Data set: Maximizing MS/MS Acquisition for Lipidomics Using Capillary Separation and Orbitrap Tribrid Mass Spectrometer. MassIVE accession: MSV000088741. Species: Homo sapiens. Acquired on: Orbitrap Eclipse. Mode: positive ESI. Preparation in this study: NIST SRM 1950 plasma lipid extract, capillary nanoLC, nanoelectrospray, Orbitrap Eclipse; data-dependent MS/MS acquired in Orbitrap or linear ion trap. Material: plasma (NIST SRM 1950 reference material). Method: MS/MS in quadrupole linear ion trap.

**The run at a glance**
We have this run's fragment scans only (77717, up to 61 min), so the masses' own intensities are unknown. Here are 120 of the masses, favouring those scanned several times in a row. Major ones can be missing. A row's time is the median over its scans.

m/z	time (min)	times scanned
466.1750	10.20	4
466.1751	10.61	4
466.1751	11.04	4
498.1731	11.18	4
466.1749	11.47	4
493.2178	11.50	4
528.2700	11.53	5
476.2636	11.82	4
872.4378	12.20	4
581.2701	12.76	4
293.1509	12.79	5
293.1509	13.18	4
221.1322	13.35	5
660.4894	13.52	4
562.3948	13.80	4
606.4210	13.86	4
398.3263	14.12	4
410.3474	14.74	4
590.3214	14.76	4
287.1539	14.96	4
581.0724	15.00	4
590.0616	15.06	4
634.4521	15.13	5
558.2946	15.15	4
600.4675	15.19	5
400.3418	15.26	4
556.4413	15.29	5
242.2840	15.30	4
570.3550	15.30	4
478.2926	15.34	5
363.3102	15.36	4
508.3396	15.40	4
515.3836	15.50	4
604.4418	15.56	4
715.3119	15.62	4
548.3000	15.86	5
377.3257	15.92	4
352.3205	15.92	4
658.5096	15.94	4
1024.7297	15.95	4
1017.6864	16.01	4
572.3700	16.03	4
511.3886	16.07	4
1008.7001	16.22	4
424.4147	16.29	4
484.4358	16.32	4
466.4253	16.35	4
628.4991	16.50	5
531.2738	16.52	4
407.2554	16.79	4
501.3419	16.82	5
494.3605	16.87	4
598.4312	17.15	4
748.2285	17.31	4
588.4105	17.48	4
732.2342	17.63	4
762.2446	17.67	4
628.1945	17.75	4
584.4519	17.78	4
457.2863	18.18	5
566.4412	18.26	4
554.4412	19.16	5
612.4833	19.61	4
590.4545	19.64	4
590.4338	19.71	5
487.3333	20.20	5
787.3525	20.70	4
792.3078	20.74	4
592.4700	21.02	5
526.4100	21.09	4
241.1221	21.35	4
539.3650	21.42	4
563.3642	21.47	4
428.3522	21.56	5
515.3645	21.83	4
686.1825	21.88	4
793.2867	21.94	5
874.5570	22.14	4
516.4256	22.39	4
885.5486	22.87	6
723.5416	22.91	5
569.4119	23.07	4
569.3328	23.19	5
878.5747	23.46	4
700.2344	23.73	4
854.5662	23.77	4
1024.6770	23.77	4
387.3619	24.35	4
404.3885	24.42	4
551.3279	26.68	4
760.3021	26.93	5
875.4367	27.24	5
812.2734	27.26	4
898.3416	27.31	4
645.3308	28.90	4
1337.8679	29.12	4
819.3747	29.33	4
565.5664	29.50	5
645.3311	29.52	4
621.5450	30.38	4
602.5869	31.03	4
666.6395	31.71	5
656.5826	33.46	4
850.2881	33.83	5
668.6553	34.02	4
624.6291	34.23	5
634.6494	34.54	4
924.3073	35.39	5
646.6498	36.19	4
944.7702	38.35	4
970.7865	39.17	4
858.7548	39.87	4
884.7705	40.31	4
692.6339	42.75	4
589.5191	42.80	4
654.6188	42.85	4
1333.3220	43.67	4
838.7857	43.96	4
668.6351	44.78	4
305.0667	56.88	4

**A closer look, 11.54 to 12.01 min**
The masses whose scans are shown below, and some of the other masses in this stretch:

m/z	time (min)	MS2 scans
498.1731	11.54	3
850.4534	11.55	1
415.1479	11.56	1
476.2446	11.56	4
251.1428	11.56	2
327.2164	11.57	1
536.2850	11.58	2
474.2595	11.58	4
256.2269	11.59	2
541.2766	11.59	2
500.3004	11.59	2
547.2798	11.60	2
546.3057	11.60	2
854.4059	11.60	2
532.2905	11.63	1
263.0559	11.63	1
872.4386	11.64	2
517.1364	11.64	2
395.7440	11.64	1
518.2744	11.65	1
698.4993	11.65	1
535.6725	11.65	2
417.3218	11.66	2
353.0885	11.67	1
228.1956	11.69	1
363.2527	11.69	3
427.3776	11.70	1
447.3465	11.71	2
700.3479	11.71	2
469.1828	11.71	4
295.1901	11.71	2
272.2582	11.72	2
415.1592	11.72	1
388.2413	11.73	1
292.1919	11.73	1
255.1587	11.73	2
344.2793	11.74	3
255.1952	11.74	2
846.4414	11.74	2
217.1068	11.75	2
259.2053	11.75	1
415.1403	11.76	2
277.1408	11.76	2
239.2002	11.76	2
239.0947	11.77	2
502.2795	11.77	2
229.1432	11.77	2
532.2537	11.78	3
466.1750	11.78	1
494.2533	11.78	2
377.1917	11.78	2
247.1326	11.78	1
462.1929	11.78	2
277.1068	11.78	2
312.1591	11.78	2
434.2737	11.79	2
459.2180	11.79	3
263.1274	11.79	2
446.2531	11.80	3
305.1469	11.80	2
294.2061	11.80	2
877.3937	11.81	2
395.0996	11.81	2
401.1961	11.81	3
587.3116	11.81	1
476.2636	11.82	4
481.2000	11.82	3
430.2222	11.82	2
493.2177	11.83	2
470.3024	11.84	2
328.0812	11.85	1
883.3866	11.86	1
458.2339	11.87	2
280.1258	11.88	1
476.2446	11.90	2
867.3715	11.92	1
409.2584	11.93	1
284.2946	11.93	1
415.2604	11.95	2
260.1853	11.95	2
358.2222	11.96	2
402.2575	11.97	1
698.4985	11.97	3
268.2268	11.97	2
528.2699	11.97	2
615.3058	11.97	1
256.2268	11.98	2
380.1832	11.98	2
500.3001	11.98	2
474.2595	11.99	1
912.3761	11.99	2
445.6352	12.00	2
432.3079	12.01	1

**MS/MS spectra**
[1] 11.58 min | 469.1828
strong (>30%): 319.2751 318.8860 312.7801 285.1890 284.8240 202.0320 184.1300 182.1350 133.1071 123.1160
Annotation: Tentative composition C24H30NaO8+. This ion alone may not settle the call.

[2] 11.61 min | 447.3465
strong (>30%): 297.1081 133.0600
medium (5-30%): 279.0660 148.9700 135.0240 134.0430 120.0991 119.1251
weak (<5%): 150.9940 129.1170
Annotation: Tentative composition C28H47O4+. Much of the strong signal is not assigned to this ion.

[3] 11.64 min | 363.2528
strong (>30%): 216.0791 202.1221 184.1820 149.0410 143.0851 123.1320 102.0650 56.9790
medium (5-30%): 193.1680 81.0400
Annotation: Tentative composition C22H35O4+. Much of the strong signal is not assigned to this ion.

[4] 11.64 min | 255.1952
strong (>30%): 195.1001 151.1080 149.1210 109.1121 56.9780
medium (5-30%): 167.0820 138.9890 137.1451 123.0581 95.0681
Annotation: Tentative composition C15H27O3+. This scan alone may not settle the call. Much of the strong signal is not assigned to this ion.

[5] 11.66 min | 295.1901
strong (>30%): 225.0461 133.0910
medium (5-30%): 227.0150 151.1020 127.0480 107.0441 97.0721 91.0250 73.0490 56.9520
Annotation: Tentative composition C17H27O4+. This scan alone may not settle the call. Much of the strong signal is not assigned to this ion.

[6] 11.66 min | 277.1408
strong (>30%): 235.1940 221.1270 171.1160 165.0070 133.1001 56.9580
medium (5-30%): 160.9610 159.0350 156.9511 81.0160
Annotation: Tentative composition C14H22NaO4+. This ion alone may not settle the call. Much of the strong signal is not assigned to this ion.

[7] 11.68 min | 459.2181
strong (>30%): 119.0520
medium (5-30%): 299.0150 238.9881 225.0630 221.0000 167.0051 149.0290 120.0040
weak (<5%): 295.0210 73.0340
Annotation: Reads as siloxane background ion. This scan alone may not settle the call. Confidence 0.93.

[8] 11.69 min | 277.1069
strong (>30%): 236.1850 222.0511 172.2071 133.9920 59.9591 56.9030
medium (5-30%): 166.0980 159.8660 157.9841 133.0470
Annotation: Tentative composition C15H17O5+. This scan alone may not settle the call. Much of the strong signal is not assigned to this ion.

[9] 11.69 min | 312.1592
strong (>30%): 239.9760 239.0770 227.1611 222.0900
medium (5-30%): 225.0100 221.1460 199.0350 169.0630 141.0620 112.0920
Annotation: Tentative composition C19H22NO3+. Much of the strong signal is not assigned to this ion.

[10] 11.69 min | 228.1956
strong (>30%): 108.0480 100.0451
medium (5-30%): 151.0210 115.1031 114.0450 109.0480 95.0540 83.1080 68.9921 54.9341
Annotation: Tentative composition C13H26NO2+. Much of the strong signal is not assigned to this ion.

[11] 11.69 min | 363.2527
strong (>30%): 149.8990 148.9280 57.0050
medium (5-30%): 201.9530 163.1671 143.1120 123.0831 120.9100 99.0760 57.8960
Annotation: Tentative composition C22H35O4+. Much of the strong signal is not assigned to this ion.

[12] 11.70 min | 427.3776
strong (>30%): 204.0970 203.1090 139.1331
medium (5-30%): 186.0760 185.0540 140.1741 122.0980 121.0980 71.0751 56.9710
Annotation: Tentative composition C26H51O4+. This scan alone may not settle the call. Much of the strong signal is not assigned to this ion.

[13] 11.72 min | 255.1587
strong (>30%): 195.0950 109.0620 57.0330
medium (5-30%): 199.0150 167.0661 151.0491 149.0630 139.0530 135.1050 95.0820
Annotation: Tentative composition C14H23O4+. This scan alone may not settle the call. Much of the strong signal is not assigned to this ion.

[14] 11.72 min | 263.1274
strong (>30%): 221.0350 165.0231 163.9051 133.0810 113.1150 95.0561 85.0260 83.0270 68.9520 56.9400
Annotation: No annotation.

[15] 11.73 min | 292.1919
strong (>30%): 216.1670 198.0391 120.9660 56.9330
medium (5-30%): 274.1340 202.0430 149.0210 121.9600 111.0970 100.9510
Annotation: Unassigned.

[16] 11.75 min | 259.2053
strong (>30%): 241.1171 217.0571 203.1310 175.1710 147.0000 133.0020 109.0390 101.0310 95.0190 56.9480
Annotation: No confident match or formula.

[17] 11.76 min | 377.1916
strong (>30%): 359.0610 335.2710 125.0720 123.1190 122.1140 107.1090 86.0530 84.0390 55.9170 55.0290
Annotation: Not annotated.

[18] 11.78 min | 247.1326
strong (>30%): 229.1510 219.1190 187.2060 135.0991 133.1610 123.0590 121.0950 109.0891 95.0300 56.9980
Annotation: No annotation.

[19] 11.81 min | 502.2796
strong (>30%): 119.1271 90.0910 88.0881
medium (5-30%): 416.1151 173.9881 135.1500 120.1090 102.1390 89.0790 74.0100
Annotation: Tentative composition C28H40NO7+. Confidence 0.66.
Annotated peaks:
90.0910 C4H12NO+

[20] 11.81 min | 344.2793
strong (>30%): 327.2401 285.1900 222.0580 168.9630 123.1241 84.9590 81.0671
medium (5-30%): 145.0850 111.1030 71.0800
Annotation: Tentative composition C19H38NO4+. Much of the strong signal is not assigned to this ion.

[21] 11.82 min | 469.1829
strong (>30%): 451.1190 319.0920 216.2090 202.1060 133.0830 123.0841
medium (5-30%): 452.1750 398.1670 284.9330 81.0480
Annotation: Tentative composition C24H30NaO8+. This ion alone may not settle the call.

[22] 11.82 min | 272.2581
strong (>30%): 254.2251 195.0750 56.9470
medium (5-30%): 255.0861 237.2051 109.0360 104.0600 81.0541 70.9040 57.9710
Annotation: Tentative composition C16H34NO2+. Much of the strong signal is not assigned to this ion.

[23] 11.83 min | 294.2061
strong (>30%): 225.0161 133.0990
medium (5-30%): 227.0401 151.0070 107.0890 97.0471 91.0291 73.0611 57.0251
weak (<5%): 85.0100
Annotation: Tentative composition C17H28NO3+. Much of the strong signal is not assigned to this ion.

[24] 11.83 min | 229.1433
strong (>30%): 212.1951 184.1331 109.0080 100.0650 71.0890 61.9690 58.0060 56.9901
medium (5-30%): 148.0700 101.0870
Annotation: Unknown.

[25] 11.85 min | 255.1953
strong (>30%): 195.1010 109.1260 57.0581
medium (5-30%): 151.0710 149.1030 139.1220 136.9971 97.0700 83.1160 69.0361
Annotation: Unassigned.

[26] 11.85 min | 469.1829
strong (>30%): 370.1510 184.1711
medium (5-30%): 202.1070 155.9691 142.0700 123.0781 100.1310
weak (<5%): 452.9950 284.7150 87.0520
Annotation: Tentative composition C24H30NaO8+. This ion alone may not settle the call. Much of the strong signal is not assigned to this ion.

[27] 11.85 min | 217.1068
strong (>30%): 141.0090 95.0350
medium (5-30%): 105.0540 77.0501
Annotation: Not annotated.

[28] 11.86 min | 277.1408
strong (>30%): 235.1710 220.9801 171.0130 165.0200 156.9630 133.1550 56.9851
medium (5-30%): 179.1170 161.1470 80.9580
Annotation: Unknown.

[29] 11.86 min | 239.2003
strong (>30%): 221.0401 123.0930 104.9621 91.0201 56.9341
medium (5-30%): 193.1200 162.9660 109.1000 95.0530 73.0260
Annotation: Tentative composition C15H27O2+. Much of the strong signal is not assigned to this ion.

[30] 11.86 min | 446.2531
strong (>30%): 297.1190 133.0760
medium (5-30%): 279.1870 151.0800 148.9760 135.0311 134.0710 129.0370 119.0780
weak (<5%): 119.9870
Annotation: Tentative composition C25H36NO6+. This scan alone may not settle the call. Much of the strong signal is not assigned to this ion.

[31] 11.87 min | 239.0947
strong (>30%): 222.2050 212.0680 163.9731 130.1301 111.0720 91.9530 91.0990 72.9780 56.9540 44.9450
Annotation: Not annotated.

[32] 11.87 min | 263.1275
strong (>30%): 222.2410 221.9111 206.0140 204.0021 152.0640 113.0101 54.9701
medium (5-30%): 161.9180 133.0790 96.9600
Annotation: Unassigned.

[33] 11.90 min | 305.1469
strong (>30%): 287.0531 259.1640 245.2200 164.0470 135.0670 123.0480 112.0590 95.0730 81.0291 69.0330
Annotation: Tentative composition C14H22N2NaO4+. This ion alone may not settle the call.

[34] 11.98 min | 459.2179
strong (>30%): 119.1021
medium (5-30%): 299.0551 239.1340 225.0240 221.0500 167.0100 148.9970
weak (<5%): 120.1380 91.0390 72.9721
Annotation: Reads as siloxane background ion. This scan alone may not settle the call. Confidence 0.93.

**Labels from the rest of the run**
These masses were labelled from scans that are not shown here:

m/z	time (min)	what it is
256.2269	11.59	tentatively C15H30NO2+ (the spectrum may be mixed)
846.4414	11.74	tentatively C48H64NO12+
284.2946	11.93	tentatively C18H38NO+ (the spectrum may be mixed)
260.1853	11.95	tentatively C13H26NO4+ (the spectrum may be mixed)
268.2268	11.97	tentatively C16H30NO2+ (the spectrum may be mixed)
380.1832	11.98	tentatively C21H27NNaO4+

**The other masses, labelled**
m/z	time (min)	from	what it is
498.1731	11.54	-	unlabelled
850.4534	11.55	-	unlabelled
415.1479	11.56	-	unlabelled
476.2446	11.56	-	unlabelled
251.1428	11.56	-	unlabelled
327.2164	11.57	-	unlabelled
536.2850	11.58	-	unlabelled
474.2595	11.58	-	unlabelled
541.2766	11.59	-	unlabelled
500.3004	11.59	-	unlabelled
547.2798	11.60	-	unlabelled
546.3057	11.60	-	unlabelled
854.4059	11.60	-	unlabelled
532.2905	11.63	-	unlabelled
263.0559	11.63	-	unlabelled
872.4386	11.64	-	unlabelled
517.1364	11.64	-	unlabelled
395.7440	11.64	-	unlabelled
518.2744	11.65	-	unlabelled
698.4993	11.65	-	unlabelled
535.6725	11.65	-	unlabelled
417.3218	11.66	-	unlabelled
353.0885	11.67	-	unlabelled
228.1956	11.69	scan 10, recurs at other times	tentatively C13H26NO2+ (the spectrum may be mixed) (perhaps background, or a peak's tail)
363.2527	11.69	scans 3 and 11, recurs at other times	tentatively C22H35O4+ (the spectrum may be mixed) (perhaps background, or a peak's tail)
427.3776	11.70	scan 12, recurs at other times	tentatively C26H51O4+ (the spectrum may be mixed) (perhaps background, or a peak's tail)
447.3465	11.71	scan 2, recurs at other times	tentatively C28H47O4+ (the spectrum may be mixed) (perhaps background, or a peak's tail)
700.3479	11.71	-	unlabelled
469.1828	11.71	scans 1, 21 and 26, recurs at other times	tentatively C24H30NaO8+ (perhaps background, or a peak's tail)
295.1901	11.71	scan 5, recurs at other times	tentatively C17H27O4+ (the spectrum may be mixed) (perhaps background, or a peak's tail)
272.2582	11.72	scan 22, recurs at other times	tentatively C16H34NO2+ (the spectrum may be mixed) (perhaps background, or a peak's tail)
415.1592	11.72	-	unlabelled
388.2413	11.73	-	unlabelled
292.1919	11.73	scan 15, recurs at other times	unlabelled (perhaps background, or a peak's tail)
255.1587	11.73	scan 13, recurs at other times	tentatively C14H23O4+ (the spectrum may be mixed) (perhaps background, or a peak's tail)
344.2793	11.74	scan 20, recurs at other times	tentatively C19H38NO4+ (the spectrum may be mixed) (perhaps background, or a peak's tail)
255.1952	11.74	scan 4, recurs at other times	tentatively C15H27O3+ (the spectrum may be mixed) (perhaps background, or a peak's tail)
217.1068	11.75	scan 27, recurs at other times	unlabelled (perhaps background, or a peak's tail)
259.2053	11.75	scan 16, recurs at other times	unlabelled (perhaps background, or a peak's tail)
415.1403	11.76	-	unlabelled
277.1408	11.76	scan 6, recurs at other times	tentatively C14H22NaO4+ (the spectrum may be mixed) (perhaps background, or a peak's tail)
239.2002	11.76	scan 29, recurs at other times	tentatively C15H27O2+ (the spectrum may be mixed) (perhaps background, or a peak's tail)
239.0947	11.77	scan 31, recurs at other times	unlabelled (perhaps background, or a peak's tail)
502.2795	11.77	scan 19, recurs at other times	tentatively C28H40NO7+ (perhaps background, or a peak's tail)
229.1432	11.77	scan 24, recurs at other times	unlabelled (perhaps background, or a peak's tail)
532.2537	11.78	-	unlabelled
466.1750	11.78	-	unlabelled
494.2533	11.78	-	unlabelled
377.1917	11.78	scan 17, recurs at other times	unlabelled (perhaps background, or a peak's tail)
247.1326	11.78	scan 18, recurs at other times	unlabelled (perhaps background, or a peak's tail)
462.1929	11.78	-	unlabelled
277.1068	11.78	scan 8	tentatively C15H17O5+ (the spectrum may be mixed)
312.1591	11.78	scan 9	tentatively C19H22NO3+ (the spectrum may be mixed)
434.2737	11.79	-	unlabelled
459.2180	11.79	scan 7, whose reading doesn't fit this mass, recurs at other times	unlabelled (perhaps background, or a peak's tail)
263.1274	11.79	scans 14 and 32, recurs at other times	unlabelled (perhaps background, or a peak's tail)
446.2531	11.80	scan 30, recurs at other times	tentatively C25H36NO6+ (the spectrum may be mixed) (perhaps background, or a peak's tail)
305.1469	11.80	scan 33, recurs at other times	tentatively C14H22N2NaO4+ (perhaps background, or a peak's tail)
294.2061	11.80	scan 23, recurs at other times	tentatively C17H28NO3+ (the spectrum may be mixed) (perhaps background, or a peak's tail)
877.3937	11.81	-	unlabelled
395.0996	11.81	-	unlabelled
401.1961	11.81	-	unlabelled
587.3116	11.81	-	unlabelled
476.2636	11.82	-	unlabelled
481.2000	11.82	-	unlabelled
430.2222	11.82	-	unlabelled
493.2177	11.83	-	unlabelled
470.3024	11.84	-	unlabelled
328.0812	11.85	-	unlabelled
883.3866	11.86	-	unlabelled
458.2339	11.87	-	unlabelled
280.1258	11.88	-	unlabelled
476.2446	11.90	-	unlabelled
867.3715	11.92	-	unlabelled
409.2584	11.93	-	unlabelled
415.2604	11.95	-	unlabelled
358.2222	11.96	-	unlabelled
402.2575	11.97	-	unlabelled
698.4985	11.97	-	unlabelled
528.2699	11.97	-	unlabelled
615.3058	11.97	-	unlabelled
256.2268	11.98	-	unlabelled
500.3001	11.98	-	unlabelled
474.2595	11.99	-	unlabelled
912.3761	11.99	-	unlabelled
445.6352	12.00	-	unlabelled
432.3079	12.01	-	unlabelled